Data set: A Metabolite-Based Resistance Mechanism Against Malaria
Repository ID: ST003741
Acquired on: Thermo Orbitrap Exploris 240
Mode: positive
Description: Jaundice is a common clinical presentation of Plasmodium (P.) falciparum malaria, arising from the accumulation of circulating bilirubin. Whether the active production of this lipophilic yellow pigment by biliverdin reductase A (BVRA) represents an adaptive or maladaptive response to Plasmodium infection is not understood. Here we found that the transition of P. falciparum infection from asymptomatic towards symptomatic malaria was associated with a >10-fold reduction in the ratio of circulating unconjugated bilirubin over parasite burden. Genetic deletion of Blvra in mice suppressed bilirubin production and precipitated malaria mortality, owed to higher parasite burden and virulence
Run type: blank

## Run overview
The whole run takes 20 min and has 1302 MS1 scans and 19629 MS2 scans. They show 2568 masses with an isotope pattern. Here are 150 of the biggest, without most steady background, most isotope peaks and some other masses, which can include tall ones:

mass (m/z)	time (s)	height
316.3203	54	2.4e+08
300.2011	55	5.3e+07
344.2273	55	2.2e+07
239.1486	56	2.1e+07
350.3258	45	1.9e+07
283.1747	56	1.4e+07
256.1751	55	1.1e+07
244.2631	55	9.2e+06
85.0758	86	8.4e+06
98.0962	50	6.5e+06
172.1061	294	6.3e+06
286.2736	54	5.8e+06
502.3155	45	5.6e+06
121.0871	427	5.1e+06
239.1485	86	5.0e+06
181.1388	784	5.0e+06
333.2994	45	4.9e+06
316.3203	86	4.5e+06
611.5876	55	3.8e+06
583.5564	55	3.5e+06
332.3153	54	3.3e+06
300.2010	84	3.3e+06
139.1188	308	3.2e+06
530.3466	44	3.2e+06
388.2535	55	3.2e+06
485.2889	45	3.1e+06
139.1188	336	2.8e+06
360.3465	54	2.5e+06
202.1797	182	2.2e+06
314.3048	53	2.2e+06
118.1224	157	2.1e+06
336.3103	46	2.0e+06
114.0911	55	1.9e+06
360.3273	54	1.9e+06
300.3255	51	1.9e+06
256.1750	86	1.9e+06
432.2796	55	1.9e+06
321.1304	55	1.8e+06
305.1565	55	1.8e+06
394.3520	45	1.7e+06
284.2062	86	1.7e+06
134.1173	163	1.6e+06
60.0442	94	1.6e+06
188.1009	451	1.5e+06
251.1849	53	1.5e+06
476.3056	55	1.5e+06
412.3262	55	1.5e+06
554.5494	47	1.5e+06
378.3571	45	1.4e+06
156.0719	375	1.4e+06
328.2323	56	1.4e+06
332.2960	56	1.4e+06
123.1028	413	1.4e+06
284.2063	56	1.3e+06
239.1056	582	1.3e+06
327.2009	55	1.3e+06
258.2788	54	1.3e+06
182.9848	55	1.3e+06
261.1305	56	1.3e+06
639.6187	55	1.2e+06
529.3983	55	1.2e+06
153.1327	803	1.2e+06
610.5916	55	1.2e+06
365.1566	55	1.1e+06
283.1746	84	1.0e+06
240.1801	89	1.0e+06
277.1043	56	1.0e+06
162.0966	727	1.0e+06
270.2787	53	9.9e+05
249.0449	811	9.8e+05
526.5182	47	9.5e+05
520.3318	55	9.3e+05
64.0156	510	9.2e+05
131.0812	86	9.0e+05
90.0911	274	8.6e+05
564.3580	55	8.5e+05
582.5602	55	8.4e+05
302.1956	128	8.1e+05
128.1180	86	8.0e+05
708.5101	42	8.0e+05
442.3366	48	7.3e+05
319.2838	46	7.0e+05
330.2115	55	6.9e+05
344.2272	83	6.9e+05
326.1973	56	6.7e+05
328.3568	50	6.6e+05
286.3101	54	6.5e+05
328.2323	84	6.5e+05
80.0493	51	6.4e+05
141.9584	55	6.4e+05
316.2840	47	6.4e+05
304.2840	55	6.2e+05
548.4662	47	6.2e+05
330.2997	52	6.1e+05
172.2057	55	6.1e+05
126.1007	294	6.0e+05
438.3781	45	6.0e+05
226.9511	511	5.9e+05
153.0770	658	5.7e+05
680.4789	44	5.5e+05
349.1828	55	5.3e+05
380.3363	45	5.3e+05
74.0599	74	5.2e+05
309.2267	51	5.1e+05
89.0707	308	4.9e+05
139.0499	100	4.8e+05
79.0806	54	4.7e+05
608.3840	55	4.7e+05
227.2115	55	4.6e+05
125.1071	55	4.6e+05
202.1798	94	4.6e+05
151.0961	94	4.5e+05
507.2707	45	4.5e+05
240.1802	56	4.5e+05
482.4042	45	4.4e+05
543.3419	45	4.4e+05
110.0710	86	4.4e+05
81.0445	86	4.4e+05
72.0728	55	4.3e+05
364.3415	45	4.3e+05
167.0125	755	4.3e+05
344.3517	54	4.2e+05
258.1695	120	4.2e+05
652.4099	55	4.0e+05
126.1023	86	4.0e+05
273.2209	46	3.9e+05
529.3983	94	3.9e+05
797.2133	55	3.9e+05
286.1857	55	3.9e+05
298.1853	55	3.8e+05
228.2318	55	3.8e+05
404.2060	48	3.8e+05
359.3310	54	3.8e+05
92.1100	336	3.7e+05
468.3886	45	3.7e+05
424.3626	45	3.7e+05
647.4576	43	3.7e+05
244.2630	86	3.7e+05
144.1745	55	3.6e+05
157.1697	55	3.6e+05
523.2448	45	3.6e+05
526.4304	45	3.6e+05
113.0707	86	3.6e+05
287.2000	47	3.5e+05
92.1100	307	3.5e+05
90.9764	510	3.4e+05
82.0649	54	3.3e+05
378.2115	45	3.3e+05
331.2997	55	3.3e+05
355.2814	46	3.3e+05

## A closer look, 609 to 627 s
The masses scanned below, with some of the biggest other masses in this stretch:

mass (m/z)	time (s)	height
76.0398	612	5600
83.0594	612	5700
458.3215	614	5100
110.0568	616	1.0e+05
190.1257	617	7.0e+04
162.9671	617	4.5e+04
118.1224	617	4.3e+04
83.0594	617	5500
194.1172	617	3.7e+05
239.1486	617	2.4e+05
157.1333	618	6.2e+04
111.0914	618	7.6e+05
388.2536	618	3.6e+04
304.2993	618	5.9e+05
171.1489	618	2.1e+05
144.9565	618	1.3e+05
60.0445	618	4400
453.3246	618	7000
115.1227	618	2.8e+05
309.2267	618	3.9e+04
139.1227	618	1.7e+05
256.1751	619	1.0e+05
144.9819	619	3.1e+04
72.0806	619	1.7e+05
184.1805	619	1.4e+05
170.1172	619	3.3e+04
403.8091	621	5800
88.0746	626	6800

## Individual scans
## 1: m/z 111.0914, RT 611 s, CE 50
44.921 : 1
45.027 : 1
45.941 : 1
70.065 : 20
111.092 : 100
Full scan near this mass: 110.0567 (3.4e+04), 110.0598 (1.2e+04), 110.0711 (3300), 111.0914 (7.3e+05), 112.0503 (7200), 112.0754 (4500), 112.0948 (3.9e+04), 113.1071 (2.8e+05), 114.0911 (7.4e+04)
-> Ion formula C6H11N2+; adduct and structure open.

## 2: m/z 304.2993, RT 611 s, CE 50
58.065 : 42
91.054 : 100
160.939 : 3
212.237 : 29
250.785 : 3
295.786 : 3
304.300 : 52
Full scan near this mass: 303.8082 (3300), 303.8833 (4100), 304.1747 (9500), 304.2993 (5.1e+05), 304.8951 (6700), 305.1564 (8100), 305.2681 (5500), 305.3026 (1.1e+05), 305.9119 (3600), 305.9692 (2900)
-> Ion formula C21H38N+; adduct and structure open. Class: Benzene and substituted derivatives.

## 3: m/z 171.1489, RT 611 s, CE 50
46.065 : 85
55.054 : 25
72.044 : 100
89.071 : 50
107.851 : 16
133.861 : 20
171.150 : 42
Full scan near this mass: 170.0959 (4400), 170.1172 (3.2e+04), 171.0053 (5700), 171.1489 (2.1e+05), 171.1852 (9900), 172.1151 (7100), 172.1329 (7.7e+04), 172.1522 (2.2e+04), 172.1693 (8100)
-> Fragments: 89.071 C3H9N2O+, 72.044 C3H6NO+, 55.054 C4H7+, 46.065 C2H8N+. 3-Cyclohexyl-1,1-dimethylurea, CN(C)C(=O)NC1CCCCC1; C9H18N2O, [M+H]+. No standard was run.
Candidates for C9H18N2O [M+H]+, with the chance of each: 3-Cyclohexyl-1,1-dimethylurea, CN(C)C(=O)NC1CCCCC1: 91% | something else: 9%

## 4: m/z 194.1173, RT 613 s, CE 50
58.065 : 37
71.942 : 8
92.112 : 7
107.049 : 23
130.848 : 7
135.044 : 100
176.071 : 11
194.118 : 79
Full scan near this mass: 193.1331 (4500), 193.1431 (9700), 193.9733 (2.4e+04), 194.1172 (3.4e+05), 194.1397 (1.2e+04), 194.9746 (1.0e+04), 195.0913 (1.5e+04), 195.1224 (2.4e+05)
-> Mass differences fit C3H9N to 135.044.

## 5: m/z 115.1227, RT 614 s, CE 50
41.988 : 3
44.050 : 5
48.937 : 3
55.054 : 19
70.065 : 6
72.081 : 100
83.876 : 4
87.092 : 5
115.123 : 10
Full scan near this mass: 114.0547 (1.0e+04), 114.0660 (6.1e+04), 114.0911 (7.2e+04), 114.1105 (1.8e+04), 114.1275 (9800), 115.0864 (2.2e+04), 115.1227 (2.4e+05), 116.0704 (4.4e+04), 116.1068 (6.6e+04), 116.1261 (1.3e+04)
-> Ion C6H15N2+, likely [M+H]+ of C6H14N2; structure open.
Candidates for C6H14N2 [M+H]+, with the chance of each: 2,4,5-trimethylimidazolidine, CC1NC(C)C(C)N1: 5% | 2-methyl-1,3-diazepane, CC1NCCCCN1: 4% | N'-ethenylbutane-1,4-diamine, C=CNCCCCN: 4% | 2-(aziridin-1-yl)-2-methylpropan-1-amine, CC(C)(CN)N1CC1: 3% | something else: 84%

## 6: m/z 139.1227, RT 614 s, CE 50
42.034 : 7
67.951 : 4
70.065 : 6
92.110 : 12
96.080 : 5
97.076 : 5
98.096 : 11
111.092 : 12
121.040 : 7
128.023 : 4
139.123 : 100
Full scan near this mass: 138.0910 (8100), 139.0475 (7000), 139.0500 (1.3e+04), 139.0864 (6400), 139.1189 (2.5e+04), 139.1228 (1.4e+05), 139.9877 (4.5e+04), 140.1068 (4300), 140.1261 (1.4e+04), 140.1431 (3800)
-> Ion formula C8H15N2+; adduct and structure open.

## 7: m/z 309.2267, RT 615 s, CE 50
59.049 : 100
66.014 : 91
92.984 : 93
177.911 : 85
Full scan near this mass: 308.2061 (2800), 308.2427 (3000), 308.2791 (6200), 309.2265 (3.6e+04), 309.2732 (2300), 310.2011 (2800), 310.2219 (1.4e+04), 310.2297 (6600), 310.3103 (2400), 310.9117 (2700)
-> Tentative composition C15H33O6+. A better scan would help confirm this. Much of the strong signal is not assigned to this ion.

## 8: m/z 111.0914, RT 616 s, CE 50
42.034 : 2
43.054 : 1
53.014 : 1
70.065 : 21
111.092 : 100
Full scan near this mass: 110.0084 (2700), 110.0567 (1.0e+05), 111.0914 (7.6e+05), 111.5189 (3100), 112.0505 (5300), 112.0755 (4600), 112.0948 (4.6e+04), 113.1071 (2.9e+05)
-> Ion formula C6H11N2+; adduct and structure open.

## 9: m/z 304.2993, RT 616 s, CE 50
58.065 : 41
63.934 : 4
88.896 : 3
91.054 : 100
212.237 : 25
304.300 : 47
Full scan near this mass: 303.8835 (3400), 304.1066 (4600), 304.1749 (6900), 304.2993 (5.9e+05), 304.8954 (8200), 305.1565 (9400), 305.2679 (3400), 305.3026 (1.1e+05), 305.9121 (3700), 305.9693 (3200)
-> Fragment formulas: 212.237 C14H30N+, 91.054 C7H7+, 58.065 C3H8N+. Benzododecinium, CCCCCCCCCCCC[N+](C)(C)Cc1ccccc1 or a close isomer (C21H38N, [M]+).

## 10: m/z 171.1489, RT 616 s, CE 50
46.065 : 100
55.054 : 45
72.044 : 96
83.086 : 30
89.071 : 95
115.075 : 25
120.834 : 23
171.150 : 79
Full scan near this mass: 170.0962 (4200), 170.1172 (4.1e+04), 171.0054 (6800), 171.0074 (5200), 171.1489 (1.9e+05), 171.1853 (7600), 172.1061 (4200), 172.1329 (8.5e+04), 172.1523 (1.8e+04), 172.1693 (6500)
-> Fragments: 89.071 C3H9N2O+, 72.044 C3H6NO+, 46.065 C2H8N+. 3-Cyclohexyl-1,1-dimethylurea, CN(C)C(=O)NC1CCCCC1; C9H18N2O, [M+H]+. No standard was run.
Candidates for C9H18N2O [M+H]+, with the chance of each: 3-Cyclohexyl-1,1-dimethylurea, CN(C)C(=O)NC1CCCCC1: 92% | something else: 8%

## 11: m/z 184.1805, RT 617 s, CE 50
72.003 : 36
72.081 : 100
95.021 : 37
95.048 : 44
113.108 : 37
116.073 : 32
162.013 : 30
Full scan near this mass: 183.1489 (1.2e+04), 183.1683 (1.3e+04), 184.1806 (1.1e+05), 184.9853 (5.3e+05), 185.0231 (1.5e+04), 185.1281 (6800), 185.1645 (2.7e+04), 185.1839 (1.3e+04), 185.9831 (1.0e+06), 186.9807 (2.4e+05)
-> Ion formula C10H22N3+; adduct and structure open. A better scan would help confirm this.

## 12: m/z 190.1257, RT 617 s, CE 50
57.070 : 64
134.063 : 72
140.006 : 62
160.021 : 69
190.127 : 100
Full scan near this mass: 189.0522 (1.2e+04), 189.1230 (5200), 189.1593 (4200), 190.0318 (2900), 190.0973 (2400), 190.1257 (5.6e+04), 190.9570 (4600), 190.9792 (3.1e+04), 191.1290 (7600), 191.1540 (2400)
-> Fragment formulas: 134.063 C5H12NOS+, 57.070 C4H9+. Ion formula C9H20NOS+; adduct and structure open.

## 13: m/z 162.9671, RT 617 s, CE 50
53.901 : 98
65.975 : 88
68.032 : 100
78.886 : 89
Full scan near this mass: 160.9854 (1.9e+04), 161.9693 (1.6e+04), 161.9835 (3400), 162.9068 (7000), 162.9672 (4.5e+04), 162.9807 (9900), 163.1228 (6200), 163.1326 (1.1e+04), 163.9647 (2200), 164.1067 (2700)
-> Reads as inorganic or metal-containing ion.

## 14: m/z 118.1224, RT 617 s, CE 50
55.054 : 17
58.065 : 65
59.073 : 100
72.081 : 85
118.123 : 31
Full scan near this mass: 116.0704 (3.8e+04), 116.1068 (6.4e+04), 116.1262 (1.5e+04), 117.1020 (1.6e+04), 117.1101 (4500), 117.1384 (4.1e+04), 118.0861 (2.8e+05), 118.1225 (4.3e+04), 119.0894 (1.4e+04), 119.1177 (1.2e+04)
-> Fragments: 72.081 C4H10N+, 58.065 C3H8N+. Ion formula C6H16NO+; adduct and structure open.
Candidates for C6H16NO [M]+, with the chance of each: 2-methylcholine, CC(O)C[N+](C)(C)C: 10% | something else: 90%

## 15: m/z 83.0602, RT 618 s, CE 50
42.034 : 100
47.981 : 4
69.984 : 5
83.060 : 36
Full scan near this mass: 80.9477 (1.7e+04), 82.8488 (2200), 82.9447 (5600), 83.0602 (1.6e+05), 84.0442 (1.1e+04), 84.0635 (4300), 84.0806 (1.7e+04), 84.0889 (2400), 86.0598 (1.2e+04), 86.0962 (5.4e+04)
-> Ion formula C4H7N2+; adduct and structure open.

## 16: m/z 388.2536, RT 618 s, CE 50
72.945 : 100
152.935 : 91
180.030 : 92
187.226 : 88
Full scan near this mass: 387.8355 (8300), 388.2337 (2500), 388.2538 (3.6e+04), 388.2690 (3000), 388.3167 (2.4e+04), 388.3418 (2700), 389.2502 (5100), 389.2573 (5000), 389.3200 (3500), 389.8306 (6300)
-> Tentative composition C16H38NO9+. A better scan would help confirm this. Much of the strong signal is not assigned to this ion. The spectrum may be mixed.

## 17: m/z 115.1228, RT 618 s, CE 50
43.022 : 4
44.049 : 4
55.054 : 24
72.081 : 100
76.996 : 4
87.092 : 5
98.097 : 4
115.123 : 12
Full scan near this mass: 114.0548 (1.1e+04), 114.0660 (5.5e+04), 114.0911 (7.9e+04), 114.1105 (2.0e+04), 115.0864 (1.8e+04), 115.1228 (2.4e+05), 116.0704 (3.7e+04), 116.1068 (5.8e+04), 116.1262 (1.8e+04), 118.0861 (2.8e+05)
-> Ion C6H15N2+, likely [M+H]+ of C6H14N2; structure open.
Candidates for C6H14N2 [M+H]+, with the chance of each: 2,4,5-trimethylimidazolidine, CC1NC(C)C(C)N1: 5% | 2-methyl-1,3-diazepane, CC1NCCCCN1: 4% | N'-ethenylbutane-1,4-diamine, C=CNCCCCN: 4% | 2-(aziridin-1-yl)-2-methylpropan-1-amine, CC(C)(CN)N1CC1: 3% | something else: 84%

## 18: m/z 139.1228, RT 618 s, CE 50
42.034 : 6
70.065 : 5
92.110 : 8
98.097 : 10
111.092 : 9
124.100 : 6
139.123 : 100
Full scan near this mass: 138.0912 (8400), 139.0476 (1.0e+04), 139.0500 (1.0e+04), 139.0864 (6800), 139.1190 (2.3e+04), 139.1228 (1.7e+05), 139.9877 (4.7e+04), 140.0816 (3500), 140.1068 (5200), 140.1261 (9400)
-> Ion formula C8H15N2+; adduct and structure open.

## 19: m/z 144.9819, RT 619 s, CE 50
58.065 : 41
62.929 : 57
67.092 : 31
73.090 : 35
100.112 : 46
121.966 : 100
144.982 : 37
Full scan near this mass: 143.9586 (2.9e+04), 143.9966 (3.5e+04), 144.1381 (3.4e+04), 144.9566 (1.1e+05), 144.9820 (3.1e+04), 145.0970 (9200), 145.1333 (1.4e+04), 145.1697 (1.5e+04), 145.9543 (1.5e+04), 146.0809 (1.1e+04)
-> Reads as inorganic or metal-containing ion. A better scan would help confirm this. The spectrum may be mixed.

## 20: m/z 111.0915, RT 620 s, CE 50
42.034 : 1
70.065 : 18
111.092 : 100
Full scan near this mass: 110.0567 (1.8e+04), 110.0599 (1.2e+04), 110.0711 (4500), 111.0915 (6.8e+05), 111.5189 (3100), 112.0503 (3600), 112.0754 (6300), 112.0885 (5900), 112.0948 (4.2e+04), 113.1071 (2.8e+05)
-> Ion formula C6H11N2+; adduct and structure open. A better scan would help confirm this.

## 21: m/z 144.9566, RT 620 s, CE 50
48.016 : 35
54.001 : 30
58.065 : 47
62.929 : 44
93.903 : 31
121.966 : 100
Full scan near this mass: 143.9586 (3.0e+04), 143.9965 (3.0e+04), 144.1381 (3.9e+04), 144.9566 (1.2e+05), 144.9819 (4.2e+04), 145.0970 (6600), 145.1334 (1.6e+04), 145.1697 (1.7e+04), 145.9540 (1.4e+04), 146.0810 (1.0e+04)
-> Reads as inorganic or metal-containing ion. A better scan would help confirm this.

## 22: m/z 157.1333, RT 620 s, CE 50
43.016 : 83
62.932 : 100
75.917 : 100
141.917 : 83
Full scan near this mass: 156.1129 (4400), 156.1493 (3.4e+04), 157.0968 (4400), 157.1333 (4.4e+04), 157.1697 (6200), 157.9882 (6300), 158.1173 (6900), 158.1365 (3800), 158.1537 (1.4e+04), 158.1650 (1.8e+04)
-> Tentative composition C8H17N2O+. A better scan would help confirm this. Much of the strong signal is not assigned to this ion.

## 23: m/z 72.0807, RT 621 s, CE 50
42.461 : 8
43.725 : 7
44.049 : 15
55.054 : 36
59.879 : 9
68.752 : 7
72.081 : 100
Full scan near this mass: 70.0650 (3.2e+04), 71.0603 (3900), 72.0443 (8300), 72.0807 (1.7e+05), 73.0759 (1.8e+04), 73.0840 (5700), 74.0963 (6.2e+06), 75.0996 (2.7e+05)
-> Mass differences fit NH3 to 55.054, C2H4 to 44.049. Ion C4H10N+, likely [M+H]+ of C4H9N; structure open.
Candidates, with the chance of each: Pyrrolidine, C1CCNC1 as [M+H]+: 22% | 1-aminobutan-2-ol, CCC(O)CN as [M+H-H2O]+: 3% | something else: 75%

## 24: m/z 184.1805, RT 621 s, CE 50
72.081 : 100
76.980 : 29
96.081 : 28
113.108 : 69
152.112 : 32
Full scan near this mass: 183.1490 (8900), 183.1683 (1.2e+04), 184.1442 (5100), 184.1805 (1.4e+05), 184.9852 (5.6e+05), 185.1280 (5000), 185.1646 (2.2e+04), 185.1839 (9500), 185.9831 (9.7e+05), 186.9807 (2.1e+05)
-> Fragments: 113.108 C6H13N2+, 96.081 C6H10N+, 72.081 C4H10N+. Ion C10H22N3+, likely [M+H]+ of C10H21N3; structure open.

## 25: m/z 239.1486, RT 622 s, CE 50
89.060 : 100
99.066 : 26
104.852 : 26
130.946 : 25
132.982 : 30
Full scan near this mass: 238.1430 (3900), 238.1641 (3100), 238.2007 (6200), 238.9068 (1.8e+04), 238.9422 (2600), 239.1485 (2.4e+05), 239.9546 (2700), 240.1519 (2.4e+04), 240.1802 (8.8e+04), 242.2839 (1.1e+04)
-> Tentative composition C10H23O6+.

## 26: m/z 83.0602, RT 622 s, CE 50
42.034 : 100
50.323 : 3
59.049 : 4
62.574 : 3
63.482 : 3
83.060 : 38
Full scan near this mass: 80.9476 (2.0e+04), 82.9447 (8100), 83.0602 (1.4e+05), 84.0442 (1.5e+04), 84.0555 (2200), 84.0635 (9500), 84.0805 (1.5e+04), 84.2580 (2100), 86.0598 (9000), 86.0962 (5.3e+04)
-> Ion formula C4H7N2+; adduct and structure open.

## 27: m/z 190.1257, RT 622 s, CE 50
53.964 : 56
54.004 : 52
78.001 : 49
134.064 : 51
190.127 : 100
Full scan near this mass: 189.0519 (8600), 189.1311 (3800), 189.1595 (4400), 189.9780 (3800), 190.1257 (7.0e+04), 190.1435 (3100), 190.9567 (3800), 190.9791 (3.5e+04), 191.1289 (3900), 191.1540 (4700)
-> Mass differences fit C4H8 to 134.064. Tentative composition C9H20NOS+.

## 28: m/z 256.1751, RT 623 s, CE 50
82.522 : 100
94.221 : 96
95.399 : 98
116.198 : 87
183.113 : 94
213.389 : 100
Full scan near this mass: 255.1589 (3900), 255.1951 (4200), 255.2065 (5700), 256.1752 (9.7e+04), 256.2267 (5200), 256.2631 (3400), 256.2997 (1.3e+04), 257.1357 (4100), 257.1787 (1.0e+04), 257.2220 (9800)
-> Tentative composition C10H26NO6+. Another ion of the same compound would help confirm this. Much of the strong signal is not assigned to this ion.

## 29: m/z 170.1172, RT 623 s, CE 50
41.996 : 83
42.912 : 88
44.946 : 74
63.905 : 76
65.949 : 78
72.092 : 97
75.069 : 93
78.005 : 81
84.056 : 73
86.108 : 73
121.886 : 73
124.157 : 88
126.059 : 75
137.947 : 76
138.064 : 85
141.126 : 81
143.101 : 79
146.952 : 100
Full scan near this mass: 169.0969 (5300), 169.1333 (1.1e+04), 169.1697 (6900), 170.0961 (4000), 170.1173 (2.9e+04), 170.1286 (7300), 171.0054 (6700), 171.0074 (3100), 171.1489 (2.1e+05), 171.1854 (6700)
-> Tentative composition C9H16NO2+. Much of the strong signal is not assigned to this ion.

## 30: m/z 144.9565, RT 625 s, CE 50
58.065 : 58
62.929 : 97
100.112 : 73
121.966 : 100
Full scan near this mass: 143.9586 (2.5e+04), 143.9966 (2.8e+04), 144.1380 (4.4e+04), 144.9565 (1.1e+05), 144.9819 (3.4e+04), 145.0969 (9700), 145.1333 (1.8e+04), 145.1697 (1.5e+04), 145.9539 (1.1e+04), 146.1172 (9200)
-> Reads as inorganic or metal-containing ion.

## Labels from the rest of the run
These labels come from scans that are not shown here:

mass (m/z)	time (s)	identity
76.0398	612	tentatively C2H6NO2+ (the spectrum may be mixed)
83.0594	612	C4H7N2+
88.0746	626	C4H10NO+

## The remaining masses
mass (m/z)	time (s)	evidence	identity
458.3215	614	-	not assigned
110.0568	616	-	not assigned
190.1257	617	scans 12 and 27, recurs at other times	C9H20NOS+ (perhaps background, or a peak's tail)
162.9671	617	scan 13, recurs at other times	probably an inorganic or metal-containing ion (perhaps background, or a peak's tail)
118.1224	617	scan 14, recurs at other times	C6H16NO+ (perhaps background, or a peak's tail)
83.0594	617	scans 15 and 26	C4H7N2+
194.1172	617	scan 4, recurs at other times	not assigned (perhaps background, or a peak's tail)
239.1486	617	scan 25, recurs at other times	tentatively C10H23O6+ (perhaps background, or a peak's tail)
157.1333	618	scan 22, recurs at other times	tentatively C8H17N2O+ (the spectrum may be mixed) (perhaps background, or a peak's tail)
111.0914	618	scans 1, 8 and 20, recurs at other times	C6H11N2+ (perhaps background, or a peak's tail)
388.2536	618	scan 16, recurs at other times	tentatively C16H38NO9+ (the spectrum may be mixed) (perhaps background, or a peak's tail)
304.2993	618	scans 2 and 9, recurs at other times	Benzododecinium or an isomer, C21H38N [M]+, usually a lab contaminant (perhaps background, or a peak's tail)
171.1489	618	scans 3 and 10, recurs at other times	3-Cyclohexyl-1,1-dimethylurea, C9H18N2O [M+H]+ (perhaps background, or a peak's tail)
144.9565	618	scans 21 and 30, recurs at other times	probably an inorganic or metal-containing ion (perhaps background, or a peak's tail)
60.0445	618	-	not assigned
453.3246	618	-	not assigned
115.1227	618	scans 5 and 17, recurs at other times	probably C6H14N2 [M+H]+ (perhaps background, or a peak's tail)
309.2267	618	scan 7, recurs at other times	tentatively C15H33O6+ (the spectrum may be mixed) (perhaps background, or a peak's tail)
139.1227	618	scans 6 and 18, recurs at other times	C8H15N2+ (perhaps background, or a peak's tail)
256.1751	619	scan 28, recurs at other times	tentatively C10H26NO6+ (the spectrum may be mixed) (perhaps background, or a peak's tail)
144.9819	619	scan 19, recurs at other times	probably an inorganic or metal-containing ion (perhaps background, or a peak's tail)
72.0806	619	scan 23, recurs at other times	probably C4H9N [M+H]+ (perhaps background, or a peak's tail)
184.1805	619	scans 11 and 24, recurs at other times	probably C10H21N3 [M+H]+ (perhaps background, or a peak's tail)
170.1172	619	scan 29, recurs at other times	tentatively C9H16NO2+ (the spectrum may be mixed) (perhaps background, or a peak's tail)
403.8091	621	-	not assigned